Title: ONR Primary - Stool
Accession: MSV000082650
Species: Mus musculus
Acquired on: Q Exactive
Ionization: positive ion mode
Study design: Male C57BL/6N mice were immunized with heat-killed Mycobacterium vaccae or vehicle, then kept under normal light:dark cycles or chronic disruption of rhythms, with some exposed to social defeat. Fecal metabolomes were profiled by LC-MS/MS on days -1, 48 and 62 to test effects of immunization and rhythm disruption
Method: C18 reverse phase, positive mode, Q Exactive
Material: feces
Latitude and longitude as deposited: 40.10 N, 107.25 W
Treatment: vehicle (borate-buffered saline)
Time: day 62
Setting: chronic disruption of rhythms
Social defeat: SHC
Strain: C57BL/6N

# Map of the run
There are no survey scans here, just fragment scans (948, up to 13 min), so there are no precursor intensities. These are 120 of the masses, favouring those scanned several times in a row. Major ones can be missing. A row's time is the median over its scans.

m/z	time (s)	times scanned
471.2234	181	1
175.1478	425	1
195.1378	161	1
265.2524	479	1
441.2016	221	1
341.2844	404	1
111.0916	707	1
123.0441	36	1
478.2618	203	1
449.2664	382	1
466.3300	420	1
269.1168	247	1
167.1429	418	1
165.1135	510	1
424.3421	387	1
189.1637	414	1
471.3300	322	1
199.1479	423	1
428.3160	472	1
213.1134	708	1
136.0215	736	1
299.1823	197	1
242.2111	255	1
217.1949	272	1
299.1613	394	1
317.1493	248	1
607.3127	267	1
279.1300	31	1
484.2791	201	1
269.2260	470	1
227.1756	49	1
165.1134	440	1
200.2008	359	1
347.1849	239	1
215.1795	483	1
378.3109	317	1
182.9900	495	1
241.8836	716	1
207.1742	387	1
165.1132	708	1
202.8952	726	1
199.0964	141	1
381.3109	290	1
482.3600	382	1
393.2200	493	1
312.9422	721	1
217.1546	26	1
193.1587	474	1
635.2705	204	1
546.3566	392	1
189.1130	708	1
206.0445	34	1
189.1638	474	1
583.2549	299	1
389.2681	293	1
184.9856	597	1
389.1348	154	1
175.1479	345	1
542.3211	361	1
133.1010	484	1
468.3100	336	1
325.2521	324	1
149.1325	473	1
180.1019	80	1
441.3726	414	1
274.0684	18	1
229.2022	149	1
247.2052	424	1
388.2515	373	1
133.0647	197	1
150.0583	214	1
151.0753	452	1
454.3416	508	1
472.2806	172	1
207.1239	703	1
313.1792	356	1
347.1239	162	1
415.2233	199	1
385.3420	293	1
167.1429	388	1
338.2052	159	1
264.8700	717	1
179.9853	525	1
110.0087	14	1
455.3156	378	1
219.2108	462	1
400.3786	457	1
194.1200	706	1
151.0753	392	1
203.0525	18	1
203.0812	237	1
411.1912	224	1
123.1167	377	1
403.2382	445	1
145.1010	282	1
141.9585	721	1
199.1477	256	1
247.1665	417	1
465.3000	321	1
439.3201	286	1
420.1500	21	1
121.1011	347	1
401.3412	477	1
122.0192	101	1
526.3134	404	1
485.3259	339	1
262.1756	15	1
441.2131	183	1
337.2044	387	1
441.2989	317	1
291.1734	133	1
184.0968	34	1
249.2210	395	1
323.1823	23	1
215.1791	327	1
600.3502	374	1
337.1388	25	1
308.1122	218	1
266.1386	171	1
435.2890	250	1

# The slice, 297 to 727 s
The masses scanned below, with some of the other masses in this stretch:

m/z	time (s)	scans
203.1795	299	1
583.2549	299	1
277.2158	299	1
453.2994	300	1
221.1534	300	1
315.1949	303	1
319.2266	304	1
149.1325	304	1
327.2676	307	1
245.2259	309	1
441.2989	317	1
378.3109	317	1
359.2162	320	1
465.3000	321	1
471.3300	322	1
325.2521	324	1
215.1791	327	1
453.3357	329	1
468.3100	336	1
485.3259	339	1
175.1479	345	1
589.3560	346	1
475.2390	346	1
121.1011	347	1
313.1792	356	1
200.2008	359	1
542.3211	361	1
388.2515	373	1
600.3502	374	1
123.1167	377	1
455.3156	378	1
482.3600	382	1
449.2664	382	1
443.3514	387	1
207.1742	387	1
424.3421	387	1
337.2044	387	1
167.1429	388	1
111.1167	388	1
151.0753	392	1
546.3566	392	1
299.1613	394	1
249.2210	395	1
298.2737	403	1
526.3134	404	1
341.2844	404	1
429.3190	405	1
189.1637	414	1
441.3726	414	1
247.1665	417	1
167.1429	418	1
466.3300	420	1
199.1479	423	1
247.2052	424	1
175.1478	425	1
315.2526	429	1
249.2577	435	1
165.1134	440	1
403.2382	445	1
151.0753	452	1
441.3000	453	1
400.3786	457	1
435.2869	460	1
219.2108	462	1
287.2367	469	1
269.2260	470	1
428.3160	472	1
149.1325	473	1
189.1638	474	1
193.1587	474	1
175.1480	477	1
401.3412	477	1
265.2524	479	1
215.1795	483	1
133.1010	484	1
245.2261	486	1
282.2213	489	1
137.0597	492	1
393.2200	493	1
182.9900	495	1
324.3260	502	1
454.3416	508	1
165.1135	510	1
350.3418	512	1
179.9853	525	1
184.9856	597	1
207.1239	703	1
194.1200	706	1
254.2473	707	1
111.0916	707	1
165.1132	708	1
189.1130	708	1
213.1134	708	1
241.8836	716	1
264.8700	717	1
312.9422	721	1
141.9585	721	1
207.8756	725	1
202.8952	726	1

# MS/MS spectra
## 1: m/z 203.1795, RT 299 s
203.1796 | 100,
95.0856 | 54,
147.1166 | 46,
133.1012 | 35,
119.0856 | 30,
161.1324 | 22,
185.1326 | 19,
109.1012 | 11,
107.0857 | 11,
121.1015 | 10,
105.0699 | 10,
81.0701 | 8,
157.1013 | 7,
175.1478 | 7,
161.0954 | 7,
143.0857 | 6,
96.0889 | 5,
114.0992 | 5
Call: Ion formula C15H23+; adduct and structure open. Estimated probability 1.00.
Fragment ions: 81.0701 = C6H9+ | 95.0856 = C7H11+ | 105.0699 = C8H9+ (loss of C7H14) | 107.0857 = C8H11+ (loss of C7H12) | 109.1012 = C8H13+ (loss of C7H10) | 119.0856 = C9H11+ (loss of C6H12) | 121.1015 = C9H13+ (loss of C6H10) | 133.1012 = C10H13+ (loss of C5H10) | 147.1166 = C11H15+ (loss of C4H8) | 161.1324 = C12H17+ (loss of C3H6) | 175.1478 = C13H19+ (loss of C2H4) | 203.1796 = precursor

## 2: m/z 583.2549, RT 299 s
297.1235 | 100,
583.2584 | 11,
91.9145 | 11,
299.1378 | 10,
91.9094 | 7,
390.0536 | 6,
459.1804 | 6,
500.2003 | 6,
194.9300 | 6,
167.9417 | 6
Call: Ion formula C33H35N4O6+; adduct and structure open. Estimated probability 0.95.
Candidates for C33H34N4O6 [M+H]+, with the chance of each: C=CC1=C(C)C(=O)NC1=Cc1[nH]c(Cc2[nH]c3c(c2CCC(=O)O)C(C)C2=C(C=C)C(=O)NC2=C3)c(CCC(=O)O)c1C, p=0.11 | COc1cn2c(c(Cc3c4n(cc(OC)c3=O)-c3c(ccnc3CC(C)C)C4O)c1=O)C(=O)c1ccnc(CC(C)C)c1-2 (in silico), p=0.03 | something else, p=0.86
Fragment ions: 297.1235 = C17H17N2O3+ | 459.1804 = C28H27O6+ | 583.2584 = precursor

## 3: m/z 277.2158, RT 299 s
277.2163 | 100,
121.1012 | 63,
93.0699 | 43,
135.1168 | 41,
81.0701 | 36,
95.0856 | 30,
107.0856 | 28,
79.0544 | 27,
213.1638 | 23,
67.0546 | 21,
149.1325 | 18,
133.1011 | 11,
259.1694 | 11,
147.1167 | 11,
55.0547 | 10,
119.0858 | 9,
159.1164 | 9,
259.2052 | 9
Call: Ion formula C18H29O2+; adduct and structure open. Estimated probability 1.00.
Fragment ions: 55.0547 = C4H7+ | 67.0546 = C5H7+ | 79.0544 = C6H7+ | 81.0701 = C6H9+ | 93.0699 = C7H9+ | 95.0856 = C7H11+ | 107.0856 = C8H11+ | 119.0858 = C9H11+ | 121.1012 = C9H13+ | 133.1011 = C10H13+ | 135.1168 = C10H15+ | 147.1167 = C11H15+ | 149.1325 = C11H17+ | 159.1164 = C12H15+ | 213.1638 = C16H21+ | 259.2052 = C18H27O+ (loss of H2O) | 277.2163 = precursor

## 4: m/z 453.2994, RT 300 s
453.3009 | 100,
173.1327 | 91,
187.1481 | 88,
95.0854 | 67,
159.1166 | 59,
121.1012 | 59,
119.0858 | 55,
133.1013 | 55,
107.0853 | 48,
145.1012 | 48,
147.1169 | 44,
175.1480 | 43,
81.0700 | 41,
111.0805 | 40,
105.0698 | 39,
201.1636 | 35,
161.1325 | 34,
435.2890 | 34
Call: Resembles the [M+H]+ spectrum of a known compound (CC1(C(=O)O)CCC2(C)CCC3(C)C(=C2C1)CC(=O)C1C2(C)CCC(=O)C(C)(C)C2CCC13C, m/z 469.3312); the precursor differs by -CH4. So [M+H]+ of C29H40O4. The formula is firmer than the structure.
Fragment ions: 81.0700 = C6H9+ | 95.0854 = C7H11+ | 105.0698 = C8H9+ | 107.0853 = C8H11+ | 119.0858 = C9H11+ | 121.1012 = C9H13+ | 133.1013 = C10H13+ | 145.1012 = C11H13+ | 147.1169 = C11H15+ | 159.1166 = C12H15+ | 161.1325 = C12H17+ | 173.1327 = C13H17+ | 175.1480 = C13H19+ | 187.1481 = C14H19+ | 435.2890 = C29H39O3+ (loss of H2O) | 453.3009 = precursor

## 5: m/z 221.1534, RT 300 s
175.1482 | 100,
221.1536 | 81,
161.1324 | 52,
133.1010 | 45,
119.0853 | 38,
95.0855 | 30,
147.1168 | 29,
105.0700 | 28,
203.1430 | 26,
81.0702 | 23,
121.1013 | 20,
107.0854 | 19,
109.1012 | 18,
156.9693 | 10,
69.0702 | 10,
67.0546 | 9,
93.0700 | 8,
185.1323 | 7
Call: Ion formula C14H21O2+; adduct and structure open. Estimated probability 1.00.
Fragment ions: 67.0546 = C5H7+ | 69.0702 = C5H9+ | 81.0702 = C6H9+ | 93.0700 = C7H9+ | 95.0855 = C7H11+ | 105.0700 = C8H9+ | 107.0854 = C8H11+ | 109.1012 = C8H13+ | 119.0853 = C9H11+ | 121.1013 = C9H13+ | 133.1010 = C10H13+ (loss of C4H8O2) | 147.1168 = C11H15+ (loss of C3H6O2) | 161.1324 = C12H17+ (loss of C2H4O2) | 175.1482 = C13H19+ (loss of CH2O2) | 185.1323 = C14H17+ (loss of 2 H2O) | 203.1430 = C14H19O+ (loss of H2O) | 221.1536 = precursor

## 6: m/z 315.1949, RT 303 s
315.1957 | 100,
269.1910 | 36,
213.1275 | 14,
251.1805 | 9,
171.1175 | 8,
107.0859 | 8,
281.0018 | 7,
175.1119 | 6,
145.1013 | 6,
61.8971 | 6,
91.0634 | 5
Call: Ion formula C20H27O3+; adduct and structure open. Estimated probability 0.99.
Fragment ions: 107.0859 = C8H11+ | 145.1013 = C11H13+ | 171.1175 = C13H15+ | 175.1119 = C12H15O+ | 213.1275 = C15H17O+ | 251.1805 = C19H23+ (loss of CH2O2 + H2O) | 269.1910 = C19H25O+ (loss of CH2O2) | 315.1957 = precursor

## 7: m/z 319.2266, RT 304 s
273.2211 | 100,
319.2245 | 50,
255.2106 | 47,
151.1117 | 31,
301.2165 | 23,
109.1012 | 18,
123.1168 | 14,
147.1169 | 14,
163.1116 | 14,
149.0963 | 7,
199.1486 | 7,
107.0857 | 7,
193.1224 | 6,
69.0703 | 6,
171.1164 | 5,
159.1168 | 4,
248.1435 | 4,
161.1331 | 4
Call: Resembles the [M+H-H2O]+ spectrum of 7-hydroxy-1,4a-dimethyl-9-oxo-7-propan-2-yl-2,3,4,4b,5,6,10,10a-octahydrophenanthrene-1-carboxylic acid (CC(C)C1(O)C=C2C(=O)CC3C(C)(C(=O)O)CCCC3(C)C2CC1, m/z 317.2111); the precursor differs by +H2. That gives C20H31O3+. The scaffold is a hypothesis.
Fragment ions: 107.0857 = C8H11+ | 109.1012 = C8H13+ | 123.1168 = C9H15+ | 147.1169 = C11H15+ | 149.0963 = C10H13O+ | 151.1117 = C10H15O+ | 159.1168 = C12H15+ | 161.1331 = C12H17+ | 163.1116 = C11H15O+ | 199.1486 = C15H19+ | 255.2106 = C19H27+ (loss of CH2O2 + H2O) | 273.2211 = C19H29O+ (loss of CH2O2) | 301.2165 = C20H29O2+ (loss of H2O) | 319.2245 = precursor

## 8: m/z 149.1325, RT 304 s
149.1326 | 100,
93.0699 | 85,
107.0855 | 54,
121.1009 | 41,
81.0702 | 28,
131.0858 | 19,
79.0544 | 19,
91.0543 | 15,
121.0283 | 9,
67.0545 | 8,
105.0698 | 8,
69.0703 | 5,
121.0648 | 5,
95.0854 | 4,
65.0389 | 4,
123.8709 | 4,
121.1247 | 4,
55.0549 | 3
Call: Ion formula C11H17+; adduct and structure open. Estimated probability 1.00.
Fragment ions: 55.0549 = C4H7+ (loss of C7H10) | 65.0389 = C5H5+ (loss of C6H12) | 67.0545 = C5H7+ (loss of C6H10) | 69.0703 = C5H9+ (loss of C6H8) | 79.0544 = C6H7+ (loss of C5H10) | 81.0702 = C6H9+ (loss of C5H8) | 91.0543 = C7H7+ (loss of C4H10) | 93.0699 = C7H9+ (loss of C4H8) | 95.0854 = C7H11+ (loss of C4H6) | 105.0698 = C8H9+ (loss of C3H8) | 107.0855 = C8H11+ (loss of C3H6) | 121.1009 = C9H13+ (loss of C2H4) | 149.1326 = precursor

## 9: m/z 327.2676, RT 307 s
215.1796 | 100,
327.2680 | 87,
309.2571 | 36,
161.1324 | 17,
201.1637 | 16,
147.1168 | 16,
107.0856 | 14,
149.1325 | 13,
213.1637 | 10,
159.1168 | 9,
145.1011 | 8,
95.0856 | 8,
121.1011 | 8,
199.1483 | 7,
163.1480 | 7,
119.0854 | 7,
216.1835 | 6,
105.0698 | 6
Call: Ion formula C23H35O+; adduct and structure open. Estimated probability 1.00. Class: Steroids and steroid derivatives.
Fragment ions: 95.0856 = C7H11+ | 105.0698 = C8H9+ | 107.0856 = C8H11+ | 119.0854 = C9H11+ | 121.1011 = C9H13+ | 145.1011 = C11H13+ | 147.1168 = C11H15+ | 149.1325 = C11H17+ | 159.1168 = C12H15+ | 161.1324 = C12H17+ | 163.1480 = C12H19+ | 199.1483 = C15H19+ | 201.1637 = C15H21+ | 213.1637 = C16H21+ | 215.1796 = C16H23+ | 309.2571 = C23H33+ (loss of H2O) | 327.2680 = precursor

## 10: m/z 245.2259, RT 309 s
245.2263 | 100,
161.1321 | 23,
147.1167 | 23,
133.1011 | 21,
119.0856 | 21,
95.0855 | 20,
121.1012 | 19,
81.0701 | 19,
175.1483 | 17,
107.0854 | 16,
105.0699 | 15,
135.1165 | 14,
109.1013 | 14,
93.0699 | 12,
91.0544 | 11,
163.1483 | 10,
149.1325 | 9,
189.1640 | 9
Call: Ion formula C18H29+; adduct and structure open. Estimated probability 1.00.
Fragment ions: 81.0701 = C6H9+ | 91.0544 = C7H7+ | 93.0699 = C7H9+ | 95.0855 = C7H11+ | 105.0699 = C8H9+ | 107.0854 = C8H11+ | 109.1013 = C8H13+ | 119.0856 = C9H11+ | 121.1012 = C9H13+ | 133.1011 = C10H13+ | 135.1165 = C10H15+ | 147.1167 = C11H15+ (loss of C7H14) | 149.1325 = C11H17+ (loss of C7H12) | 161.1321 = C12H17+ (loss of C6H12) | 163.1483 = C12H19+ (loss of C6H10) | 175.1483 = C13H19+ (loss of C5H10) | 189.1640 = C14H21+ (loss of C4H8) | 245.2263 = precursor

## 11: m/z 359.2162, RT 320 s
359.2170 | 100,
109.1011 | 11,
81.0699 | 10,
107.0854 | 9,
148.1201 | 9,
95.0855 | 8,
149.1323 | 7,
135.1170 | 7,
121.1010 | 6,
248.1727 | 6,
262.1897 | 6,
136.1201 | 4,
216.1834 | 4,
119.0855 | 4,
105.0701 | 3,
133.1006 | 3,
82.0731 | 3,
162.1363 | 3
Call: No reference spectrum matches. Candidate ion formulas, none certain: C17H31N2O6+, score 0.09. Small ions: 149.1323 C11H17+, 135.1170 C10H15+, 133.1006 C10H13+, 121.1010 C9H13+, 119.0855 C9H11+, 109.1011 C8H13+, 107.0854 C8H11+, 105.0701 C8H9+, 95.0855 C7H11+, 81.0699 C6H9+.

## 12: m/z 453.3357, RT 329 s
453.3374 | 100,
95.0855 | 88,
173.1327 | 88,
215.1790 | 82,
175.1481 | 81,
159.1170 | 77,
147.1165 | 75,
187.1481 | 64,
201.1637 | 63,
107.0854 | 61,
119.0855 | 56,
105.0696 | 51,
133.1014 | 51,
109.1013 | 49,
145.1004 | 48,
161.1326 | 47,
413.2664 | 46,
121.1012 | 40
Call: Ion formula C30H45O3+; adduct and structure open. Estimated probability 1.00.
Fragment ions: 95.0855 = C7H11+ | 105.0696 = C8H9+ | 107.0854 = C8H11+ | 109.1013 = C8H13+ | 119.0855 = C9H11+ | 121.1012 = C9H13+ | 133.1014 = C10H13+ | 145.1004 = C11H13+ | 147.1165 = C11H15+ | 159.1170 = C12H15+ | 161.1326 = C12H17+ | 173.1327 = C13H17+ | 175.1481 = C13H19+ | 187.1481 = C14H19+ | 201.1637 = C15H21+ | 215.1790 = C16H23+ | 453.3374 = precursor

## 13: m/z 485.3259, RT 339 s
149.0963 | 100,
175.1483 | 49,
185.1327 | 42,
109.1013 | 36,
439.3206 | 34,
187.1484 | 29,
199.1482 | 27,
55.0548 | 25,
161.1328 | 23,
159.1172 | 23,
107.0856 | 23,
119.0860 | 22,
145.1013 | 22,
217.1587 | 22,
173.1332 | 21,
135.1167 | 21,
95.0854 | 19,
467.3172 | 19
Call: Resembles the [M+H]+ spectrum of a known compound (C=C(C)C1CCC2(C(=O)O)CCC3(C)C(CCC4C5(C)CCC(=O)C(C)(C)C5C(O)CC43C)C12, m/z 471.3469); the precursor differs by +O -H2. Ion C30H45O5+, neutral C30H44O5. The scaffold is a hypothesis.
Fragment ions: 95.0854 = C7H11+ | 107.0856 = C8H11+ | 109.1013 = C8H13+ | 119.0860 = C9H11+ | 135.1167 = C10H15+ | 145.1013 = C11H13+ | 149.0963 = C10H13O+ | 159.1172 = C12H15+ | 161.1328 = C12H17+ | 173.1332 = C13H17+ | 175.1483 = C13H19+ | 185.1327 = C14H17+ | 187.1484 = C14H19+ | 199.1482 = C15H19+ | 217.1587 = C15H21O+ | 467.3172 = C30H43O4+ (loss of H2O)

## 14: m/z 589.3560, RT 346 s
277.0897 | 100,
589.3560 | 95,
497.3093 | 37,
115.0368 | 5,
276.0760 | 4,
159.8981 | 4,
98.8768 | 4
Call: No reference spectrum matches. Candidate ion formulas, none certain: C28H54NaO11+, score 0.14.

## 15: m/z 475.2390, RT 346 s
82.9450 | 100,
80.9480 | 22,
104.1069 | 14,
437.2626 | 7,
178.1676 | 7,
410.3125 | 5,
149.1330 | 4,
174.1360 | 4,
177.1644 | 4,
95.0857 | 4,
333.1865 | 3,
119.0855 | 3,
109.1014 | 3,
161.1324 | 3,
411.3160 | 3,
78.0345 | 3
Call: Best ion formula, uncertain: C20H35N4O9+. This spectrum alone may not be enough to confirm it. Some main peaks are unassigned, so the spectrum may be mixed.

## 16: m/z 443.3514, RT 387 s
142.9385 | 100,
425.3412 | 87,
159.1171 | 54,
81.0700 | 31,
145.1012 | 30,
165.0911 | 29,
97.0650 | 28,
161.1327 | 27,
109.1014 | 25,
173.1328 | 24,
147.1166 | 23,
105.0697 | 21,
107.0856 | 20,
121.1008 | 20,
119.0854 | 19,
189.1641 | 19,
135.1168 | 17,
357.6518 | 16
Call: Ion formula C29H47O3+; adduct and structure open. Estimated probability 0.94.
Candidates for C29H46O3 [M+H]+, with the chance of each: CCOC(=O)C(C)=CCCC(C)C1CCC2C3CC=C4CC(O)CCC4(C)C3CCC12C, p=0.06 | CC(=O)OC1CCC2(C)C(CCC3C2CCC2(C)C(C(C)C=CC(=O)C(C)C)CCC32)C1, p=0.05 | 4beta-methylzymosterol-4alpha-carboxylate, CC(C)=CCCC(C)C1CCC2C3=C(CCC21C)C1(C)CCC(O)C(C)(C(=O)O)C1CC3, p=0.03 | something else, p=0.86
Fragment ions: 81.0700 = C6H9+ | 97.0650 = C6H9O+ | 105.0697 = C8H9+ | 107.0856 = C8H11+ | 109.1014 = C8H13+ | 119.0854 = C9H11+ | 121.1008 = C9H13+ | 135.1168 = C10H15+ | 145.1012 = C11H13+ | 147.1166 = C11H15+ | 159.1171 = C12H15+ | 161.1327 = C12H17+ | 165.0911 = C10H13O2+ | 173.1328 = C13H17+ | 189.1641 = C14H21+ | 425.3412 = C29H45O2+ (loss of H2O)

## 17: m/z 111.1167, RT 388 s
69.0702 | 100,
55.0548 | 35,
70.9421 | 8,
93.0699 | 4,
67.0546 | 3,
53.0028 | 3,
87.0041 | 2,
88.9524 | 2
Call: Ion formula C8H15+; adduct and structure open. Estimated probability 1.00.
Fragment ions: 55.0548 = C4H7+ (loss of C4H8) | 69.0702 = C5H9+ (loss of C3H6)

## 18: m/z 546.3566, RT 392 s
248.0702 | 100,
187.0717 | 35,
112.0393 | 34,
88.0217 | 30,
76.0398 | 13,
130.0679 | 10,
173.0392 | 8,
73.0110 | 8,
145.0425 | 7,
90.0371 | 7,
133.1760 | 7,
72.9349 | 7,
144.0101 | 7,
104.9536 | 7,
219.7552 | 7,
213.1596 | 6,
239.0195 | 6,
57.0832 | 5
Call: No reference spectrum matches. Formula: undetermined. Small ions: 112.0393 C5H6NO2+, 76.0398 C2H6NO2+.

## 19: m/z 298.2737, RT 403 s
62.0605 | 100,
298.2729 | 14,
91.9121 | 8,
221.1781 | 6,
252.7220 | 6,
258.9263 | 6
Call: Level 3: NAE 16:1 | C18H35NO2 | [M+H]+.
Fragment ions: 62.0605 = C2H8NO+ | 298.2729 = precursor

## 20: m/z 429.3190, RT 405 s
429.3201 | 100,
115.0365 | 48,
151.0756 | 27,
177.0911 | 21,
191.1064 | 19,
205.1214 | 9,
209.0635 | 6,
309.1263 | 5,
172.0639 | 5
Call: Ion formula C22H46NaO6+; adduct and structure open. This scan alone may not settle the call. Estimated probability 0.94.
Fragment ions: 115.0365 = C3H8NaO3+ | 151.0756 = C9H11O2+ | 429.3201 = precursor

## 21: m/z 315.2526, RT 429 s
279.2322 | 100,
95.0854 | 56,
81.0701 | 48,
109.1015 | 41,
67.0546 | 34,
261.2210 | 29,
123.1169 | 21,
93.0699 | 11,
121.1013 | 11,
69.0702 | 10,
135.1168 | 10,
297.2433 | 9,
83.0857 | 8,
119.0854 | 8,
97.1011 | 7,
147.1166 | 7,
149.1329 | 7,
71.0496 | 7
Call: Ion formula C18H35O4+; adduct and structure open. Estimated probability 1.00.
Fragment ions: 67.0546 = C5H7+ | 69.0702 = C5H9+ | 71.0496 = C4H7O+ | 81.0701 = C6H9+ | 83.0857 = C6H11+ | 93.0699 = C7H9+ | 95.0854 = C7H11+ | 97.1011 = C7H13+ | 109.1015 = C8H13+ | 119.0854 = C9H11+ | 121.1013 = C9H13+ | 123.1169 = C9H15+ | 135.1168 = C10H15+ | 147.1166 = C11H15+ | 149.1329 = C11H17+ | 261.2210 = C18H29O+ (loss of 3 H2O) | 279.2322 = C18H31O2+ (loss of 2 H2O) | 297.2433 = C18H33O3+ (loss of H2O)

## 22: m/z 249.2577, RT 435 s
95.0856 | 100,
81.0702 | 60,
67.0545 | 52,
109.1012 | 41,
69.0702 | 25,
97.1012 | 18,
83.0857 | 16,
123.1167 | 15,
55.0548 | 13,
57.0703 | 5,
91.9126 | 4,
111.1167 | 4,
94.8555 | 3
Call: Ion formula C18H33+; adduct and structure open. Estimated probability 1.00.
Fragment ions: 55.0548 = C4H7+ | 57.0703 = C4H9+ | 67.0545 = C5H7+ | 69.0702 = C5H9+ | 81.0702 = C6H9+ | 83.0857 = C6H11+ | 95.0856 = C7H11+ | 97.1012 = C7H13+ | 109.1012 = C8H13+ | 111.1167 = C8H15+ | 123.1167 = C9H15+

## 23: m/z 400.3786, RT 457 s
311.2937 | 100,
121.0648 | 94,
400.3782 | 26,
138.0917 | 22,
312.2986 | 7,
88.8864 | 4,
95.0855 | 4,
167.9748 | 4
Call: Best ion formula, uncertain: C24H50NO3+. Estimated probability 0.86.
Fragment ions: 95.0855 = C7H11+ | 121.0648 = C8H9O+ | 138.0917 = C8H12NO+ | 311.2937 = C20H39O2+ (loss of C4H11NO) | 400.3782 = precursor

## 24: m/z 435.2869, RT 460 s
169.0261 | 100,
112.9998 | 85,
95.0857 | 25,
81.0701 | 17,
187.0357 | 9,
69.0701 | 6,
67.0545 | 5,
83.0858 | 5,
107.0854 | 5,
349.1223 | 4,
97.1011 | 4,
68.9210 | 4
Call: C22H44O6P+; most likely C22H43O6P as [M+H]+. No structure assigned. Estimated probability 0.97.
Candidates for C22H43O6P [M+H]+, with the chance of each: CCCCCCCCC=CCCCCCCC=COCC(O)COP(=O)(O)OC (in silico), p=0.15 | something else, p=0.85
Fragment ions: 67.0545 = C5H7+ | 69.0701 = C5H9+ | 81.0701 = C6H9+ | 83.0858 = C6H11+ | 95.0857 = C7H11+ | 97.1011 = C7H13+ | 107.0854 = C8H11+ | 112.9998 = CH6O4P+ | 169.0261 = C4H10O5P+ | 187.0357 = C4H12O6P+

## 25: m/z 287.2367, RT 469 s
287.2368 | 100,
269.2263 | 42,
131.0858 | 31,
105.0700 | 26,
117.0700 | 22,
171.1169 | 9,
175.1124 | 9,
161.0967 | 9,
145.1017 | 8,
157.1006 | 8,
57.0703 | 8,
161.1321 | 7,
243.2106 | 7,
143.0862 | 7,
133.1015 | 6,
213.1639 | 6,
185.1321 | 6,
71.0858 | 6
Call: Ion formula C20H31O+; adduct and structure open. Estimated probability 1.00.
Fragment ions: 57.0703 = C4H9+ | 71.0858 = C5H11+ | 105.0700 = C8H9+ | 117.0700 = C9H9+ | 131.0858 = C10H11+ | 133.1015 = C10H13+ | 143.0862 = C11H11+ | 145.1017 = C11H13+ | 157.1006 = C12H13+ | 161.0967 = C11H13O+ | 161.1321 = C12H17+ | 171.1169 = C13H15+ | 175.1124 = C12H15O+ | 185.1321 = C14H17+ | 213.1639 = C16H21+ (loss of C4H10O) | 243.2106 = C18H27+ (loss of C2H4O) | 269.2263 = C20H29+ (loss of H2O) | 287.2368 = precursor

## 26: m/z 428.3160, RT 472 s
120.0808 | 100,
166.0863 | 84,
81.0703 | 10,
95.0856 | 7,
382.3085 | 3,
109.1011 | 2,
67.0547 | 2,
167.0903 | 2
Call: Lipid FA 18:2 amide of phenylalanine (C27H41NO3, [M+H]+), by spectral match.
Fragment ions: 67.0547 = C5H7+ | 81.0703 = C6H9+ | 95.0856 = C7H11+ | 109.1011 = C8H13+ | 120.0808 = C8H10N+ | 166.0863 = C9H12NO2+

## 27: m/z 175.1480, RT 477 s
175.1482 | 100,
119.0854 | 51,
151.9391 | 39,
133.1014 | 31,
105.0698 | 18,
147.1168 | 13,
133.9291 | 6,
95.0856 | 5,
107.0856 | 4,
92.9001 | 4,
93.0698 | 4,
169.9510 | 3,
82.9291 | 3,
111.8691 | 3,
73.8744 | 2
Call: Ion formula C13H19+; adduct and structure open. Estimated probability 1.00.
Fragment ions: 93.0698 = C7H9+ (loss of C6H10) | 95.0856 = C7H11+ (loss of C6H8) | 105.0698 = C8H9+ (loss of C5H10) | 107.0856 = C8H11+ (loss of C5H8) | 119.0854 = C9H11+ (loss of C4H8) | 133.1014 = C10H13+ (loss of C3H6) | 147.1168 = C11H15+ (loss of C2H4) | 175.1482 = precursor

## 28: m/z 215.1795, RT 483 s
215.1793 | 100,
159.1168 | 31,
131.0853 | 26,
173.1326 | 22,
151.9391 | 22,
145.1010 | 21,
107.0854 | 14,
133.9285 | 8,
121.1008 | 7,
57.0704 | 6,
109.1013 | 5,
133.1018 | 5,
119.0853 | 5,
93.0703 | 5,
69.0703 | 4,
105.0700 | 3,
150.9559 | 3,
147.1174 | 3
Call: Ion formula C16H23+; adduct and structure open. Estimated probability 1.00.
Fragment ions: 57.0704 = C4H9+ | 69.0703 = C5H9+ | 93.0703 = C7H9+ | 105.0700 = C8H9+ | 107.0854 = C8H11+ | 109.1013 = C8H13+ | 119.0853 = C9H11+ (loss of C7H12) | 121.1008 = C9H13+ (loss of C7H10) | 131.0853 = C10H11+ (loss of C6H12) | 133.1018 = C10H13+ (loss of C6H10) | 145.1010 = C11H13+ (loss of C5H10) | 147.1174 = C11H15+ (loss of C5H8) | 159.1168 = C12H15+ (loss of C4H8) | 173.1326 = C13H17+ (loss of C3H6) | 215.1793 = precursor

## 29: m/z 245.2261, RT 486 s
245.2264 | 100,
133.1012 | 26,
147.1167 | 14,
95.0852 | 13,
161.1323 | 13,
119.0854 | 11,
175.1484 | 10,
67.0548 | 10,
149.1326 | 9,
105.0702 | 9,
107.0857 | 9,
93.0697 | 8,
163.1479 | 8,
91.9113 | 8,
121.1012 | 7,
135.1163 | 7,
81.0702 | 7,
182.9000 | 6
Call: Ion formula C18H29+; adduct and structure open. Estimated probability 1.00.
Fragment ions: 67.0548 = C5H7+ | 81.0702 = C6H9+ | 93.0697 = C7H9+ | 95.0852 = C7H11+ | 105.0702 = C8H9+ | 107.0857 = C8H11+ | 119.0854 = C9H11+ | 121.1012 = C9H13+ | 133.1012 = C10H13+ | 135.1163 = C10H15+ | 147.1167 = C11H15+ (loss of C7H14) | 149.1326 = C11H17+ (loss of C7H12) | 161.1323 = C12H17+ (loss of C6H12) | 163.1479 = C12H19+ (loss of C6H10) | 175.1484 = C13H19+ (loss of C5H10) | 245.2264 = precursor

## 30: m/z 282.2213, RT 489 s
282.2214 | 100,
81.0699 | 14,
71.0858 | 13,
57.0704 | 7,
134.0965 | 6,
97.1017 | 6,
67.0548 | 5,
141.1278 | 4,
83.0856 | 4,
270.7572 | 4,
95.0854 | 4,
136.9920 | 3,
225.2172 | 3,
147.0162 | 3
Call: Ion formula C20H28N+; adduct and structure open. Estimated probability 0.99.
Fragment ions: 57.0704 = C4H9+ | 67.0548 = C5H7+ | 71.0858 = C5H11+ | 81.0699 = C6H9+ | 83.0856 = C6H11+ | 95.0854 = C7H11+ | 97.1017 = C7H13+ | 134.0965 = C9H12N+ | 282.2214 = precursor

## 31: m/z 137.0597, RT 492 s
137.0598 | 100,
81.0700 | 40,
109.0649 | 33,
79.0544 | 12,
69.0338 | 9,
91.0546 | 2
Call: Ion formula C8H9O2+; adduct and structure open. Estimated probability 1.00.
Fragment ions: 69.0338 = C4H5O+ (loss of C4H4O) | 79.0544 = C6H7+ (loss of C2H2O2) | 81.0700 = C6H9+ (loss of C2O2) | 91.0546 = C7H7+ (loss of CH2O2) | 109.0649 = C7H9O+ (loss of CO) | 137.0598 = precursor

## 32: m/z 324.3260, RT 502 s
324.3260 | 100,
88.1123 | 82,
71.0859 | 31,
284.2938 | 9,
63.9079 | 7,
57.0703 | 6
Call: Ion formula C21H42NO+; adduct and structure open. Estimated probability 1.00.
Fragment ions: 57.0703 = C4H9+ | 71.0859 = C5H11+ | 88.1123 = C5H14N+ | 284.2938 = C18H38NO+ (loss of C3H4) | 324.3260 = precursor

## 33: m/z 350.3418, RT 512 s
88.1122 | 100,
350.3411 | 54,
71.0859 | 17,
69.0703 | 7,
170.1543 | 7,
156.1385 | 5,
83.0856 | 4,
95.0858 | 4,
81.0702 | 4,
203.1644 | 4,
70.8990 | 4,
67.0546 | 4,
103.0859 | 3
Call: [M+H]+ of C23H43NO. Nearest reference: *NCCCCC with * = one 18:2 acyl chain; the fit is partial. The chain is known only by its carbons and double bonds.
Fragment ions: 67.0546 = C5H7+ | 69.0703 = C5H9+ | 71.0859 = C5H11+ | 81.0702 = C6H9+ | 83.0856 = C6H11+ | 88.1122 = C5H14N+ | 95.0858 = C7H11+ | 156.1385 = C9H18NO+ | 170.1543 = C10H20NO+ | 350.3411 = precursor

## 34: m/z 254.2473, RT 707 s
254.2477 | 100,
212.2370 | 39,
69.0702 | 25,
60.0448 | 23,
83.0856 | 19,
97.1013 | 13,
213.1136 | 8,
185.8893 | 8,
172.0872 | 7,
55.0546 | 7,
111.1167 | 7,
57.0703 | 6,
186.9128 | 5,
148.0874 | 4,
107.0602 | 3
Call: Ion formula C16H32NO+; adduct and structure open. Estimated probability 1.00.
Candidates, with the chance of each: N-[(Z)-tetradec-9-enyl]acetamide, CCCCC=CCCCCCCCCNC(C)=O as [M+H]+, p=0.18 | N-(3-hydroxytetradecan-2-yl)acetamide, CCCCCCCCCCCC(O)C(C)NC(C)=O as [M+H-H2O]+, p=0.11 | something else, p=0.71
Fragment ions: 55.0546 = C4H7+ | 57.0703 = C4H9+ | 60.0448 = C2H6NO+ | 69.0702 = C5H9+ | 83.0856 = C6H11+ | 97.1013 = C7H13+ | 111.1167 = C8H15+ | 212.2370 = C14H30N+ (loss of C2H2O) | 254.2477 = precursor

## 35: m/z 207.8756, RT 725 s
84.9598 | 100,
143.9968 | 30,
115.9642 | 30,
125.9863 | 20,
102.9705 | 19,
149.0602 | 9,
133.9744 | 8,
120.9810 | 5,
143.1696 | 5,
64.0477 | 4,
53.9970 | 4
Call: Reads as inorganic or metal-containing ion. Estimated probability 0.80.

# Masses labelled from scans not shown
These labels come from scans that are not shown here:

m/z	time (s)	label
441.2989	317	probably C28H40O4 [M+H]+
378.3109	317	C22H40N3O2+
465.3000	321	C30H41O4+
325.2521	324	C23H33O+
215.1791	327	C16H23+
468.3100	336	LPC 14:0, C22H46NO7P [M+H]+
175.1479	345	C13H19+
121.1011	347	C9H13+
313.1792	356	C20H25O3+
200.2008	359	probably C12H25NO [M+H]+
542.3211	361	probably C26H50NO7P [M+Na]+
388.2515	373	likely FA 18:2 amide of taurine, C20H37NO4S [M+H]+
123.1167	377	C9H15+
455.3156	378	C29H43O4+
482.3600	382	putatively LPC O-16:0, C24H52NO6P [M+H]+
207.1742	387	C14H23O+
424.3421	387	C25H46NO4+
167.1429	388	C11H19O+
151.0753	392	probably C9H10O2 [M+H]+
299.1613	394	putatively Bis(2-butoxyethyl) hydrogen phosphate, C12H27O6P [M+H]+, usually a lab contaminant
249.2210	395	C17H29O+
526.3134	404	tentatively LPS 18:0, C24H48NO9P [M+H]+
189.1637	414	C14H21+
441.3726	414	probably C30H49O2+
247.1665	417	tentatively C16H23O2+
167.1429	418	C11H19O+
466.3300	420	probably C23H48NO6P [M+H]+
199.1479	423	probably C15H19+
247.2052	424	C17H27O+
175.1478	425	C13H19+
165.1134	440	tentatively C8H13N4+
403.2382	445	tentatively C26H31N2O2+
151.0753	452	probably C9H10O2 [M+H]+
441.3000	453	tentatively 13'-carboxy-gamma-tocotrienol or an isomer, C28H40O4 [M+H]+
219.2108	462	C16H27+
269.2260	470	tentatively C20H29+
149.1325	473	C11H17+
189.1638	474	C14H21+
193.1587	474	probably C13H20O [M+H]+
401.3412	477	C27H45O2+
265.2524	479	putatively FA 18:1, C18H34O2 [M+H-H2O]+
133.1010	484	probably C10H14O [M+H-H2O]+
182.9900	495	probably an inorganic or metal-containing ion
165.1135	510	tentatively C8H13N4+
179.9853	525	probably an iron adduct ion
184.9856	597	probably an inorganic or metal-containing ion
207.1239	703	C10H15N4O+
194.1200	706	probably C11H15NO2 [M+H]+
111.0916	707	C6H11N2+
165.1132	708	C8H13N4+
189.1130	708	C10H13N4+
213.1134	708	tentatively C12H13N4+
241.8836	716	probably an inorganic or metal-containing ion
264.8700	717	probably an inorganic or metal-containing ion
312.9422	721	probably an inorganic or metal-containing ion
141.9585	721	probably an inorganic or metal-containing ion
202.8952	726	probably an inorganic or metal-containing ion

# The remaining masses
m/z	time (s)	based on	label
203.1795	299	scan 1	C15H23+
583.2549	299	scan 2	C33H35N4O6+
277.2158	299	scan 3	C18H29O2+
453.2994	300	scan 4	probably C29H40O4 [M+H]+
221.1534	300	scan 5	C14H21O2+
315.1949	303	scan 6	C20H27O3+
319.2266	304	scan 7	C20H31O3+
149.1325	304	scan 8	C11H17+
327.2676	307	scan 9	C23H35O+
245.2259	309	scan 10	C18H29+
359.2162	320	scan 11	unknown
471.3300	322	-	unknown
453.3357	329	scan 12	C30H45O3+
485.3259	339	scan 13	probably C30H44O5 [M+H]+
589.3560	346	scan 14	unknown
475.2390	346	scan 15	tentatively C20H35N4O9+ (the spectrum may be mixed)
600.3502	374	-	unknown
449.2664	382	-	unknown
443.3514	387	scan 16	C29H47O3+
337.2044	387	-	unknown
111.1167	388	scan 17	C8H15+
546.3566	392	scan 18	unknown
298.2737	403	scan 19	NAE 16:1, C18H35NO2 [M+H]+
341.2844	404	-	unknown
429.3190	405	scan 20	probably C22H46NaO6+
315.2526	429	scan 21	C18H35O4+
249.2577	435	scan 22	C18H33+
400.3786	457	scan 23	tentatively C24H50NO3+
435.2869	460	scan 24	probably C22H43O6P [M+H]+
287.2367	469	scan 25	C20H31O+
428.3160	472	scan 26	putatively FA 18:2 amide of phenylalanine, C27H41NO3 [M+H]+
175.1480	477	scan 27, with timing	probably [M+H-H2O]+ of the molecule that gives 193.1587 (C13H20O)
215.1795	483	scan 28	C16H23+
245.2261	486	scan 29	C18H29+
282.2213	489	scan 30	C20H28N+
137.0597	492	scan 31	C8H9O2+
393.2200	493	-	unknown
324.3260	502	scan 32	C21H42NO+
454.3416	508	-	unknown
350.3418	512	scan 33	probably C23H43NO [M+H]+
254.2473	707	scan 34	C16H32NO+
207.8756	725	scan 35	probably an inorganic or metal-containing ion

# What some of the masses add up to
- At 474 s, 2 masses probably come from one molecule, C13H20O: 193.1587 [M+H]+ and 175.1480 [M+H-H2O]+.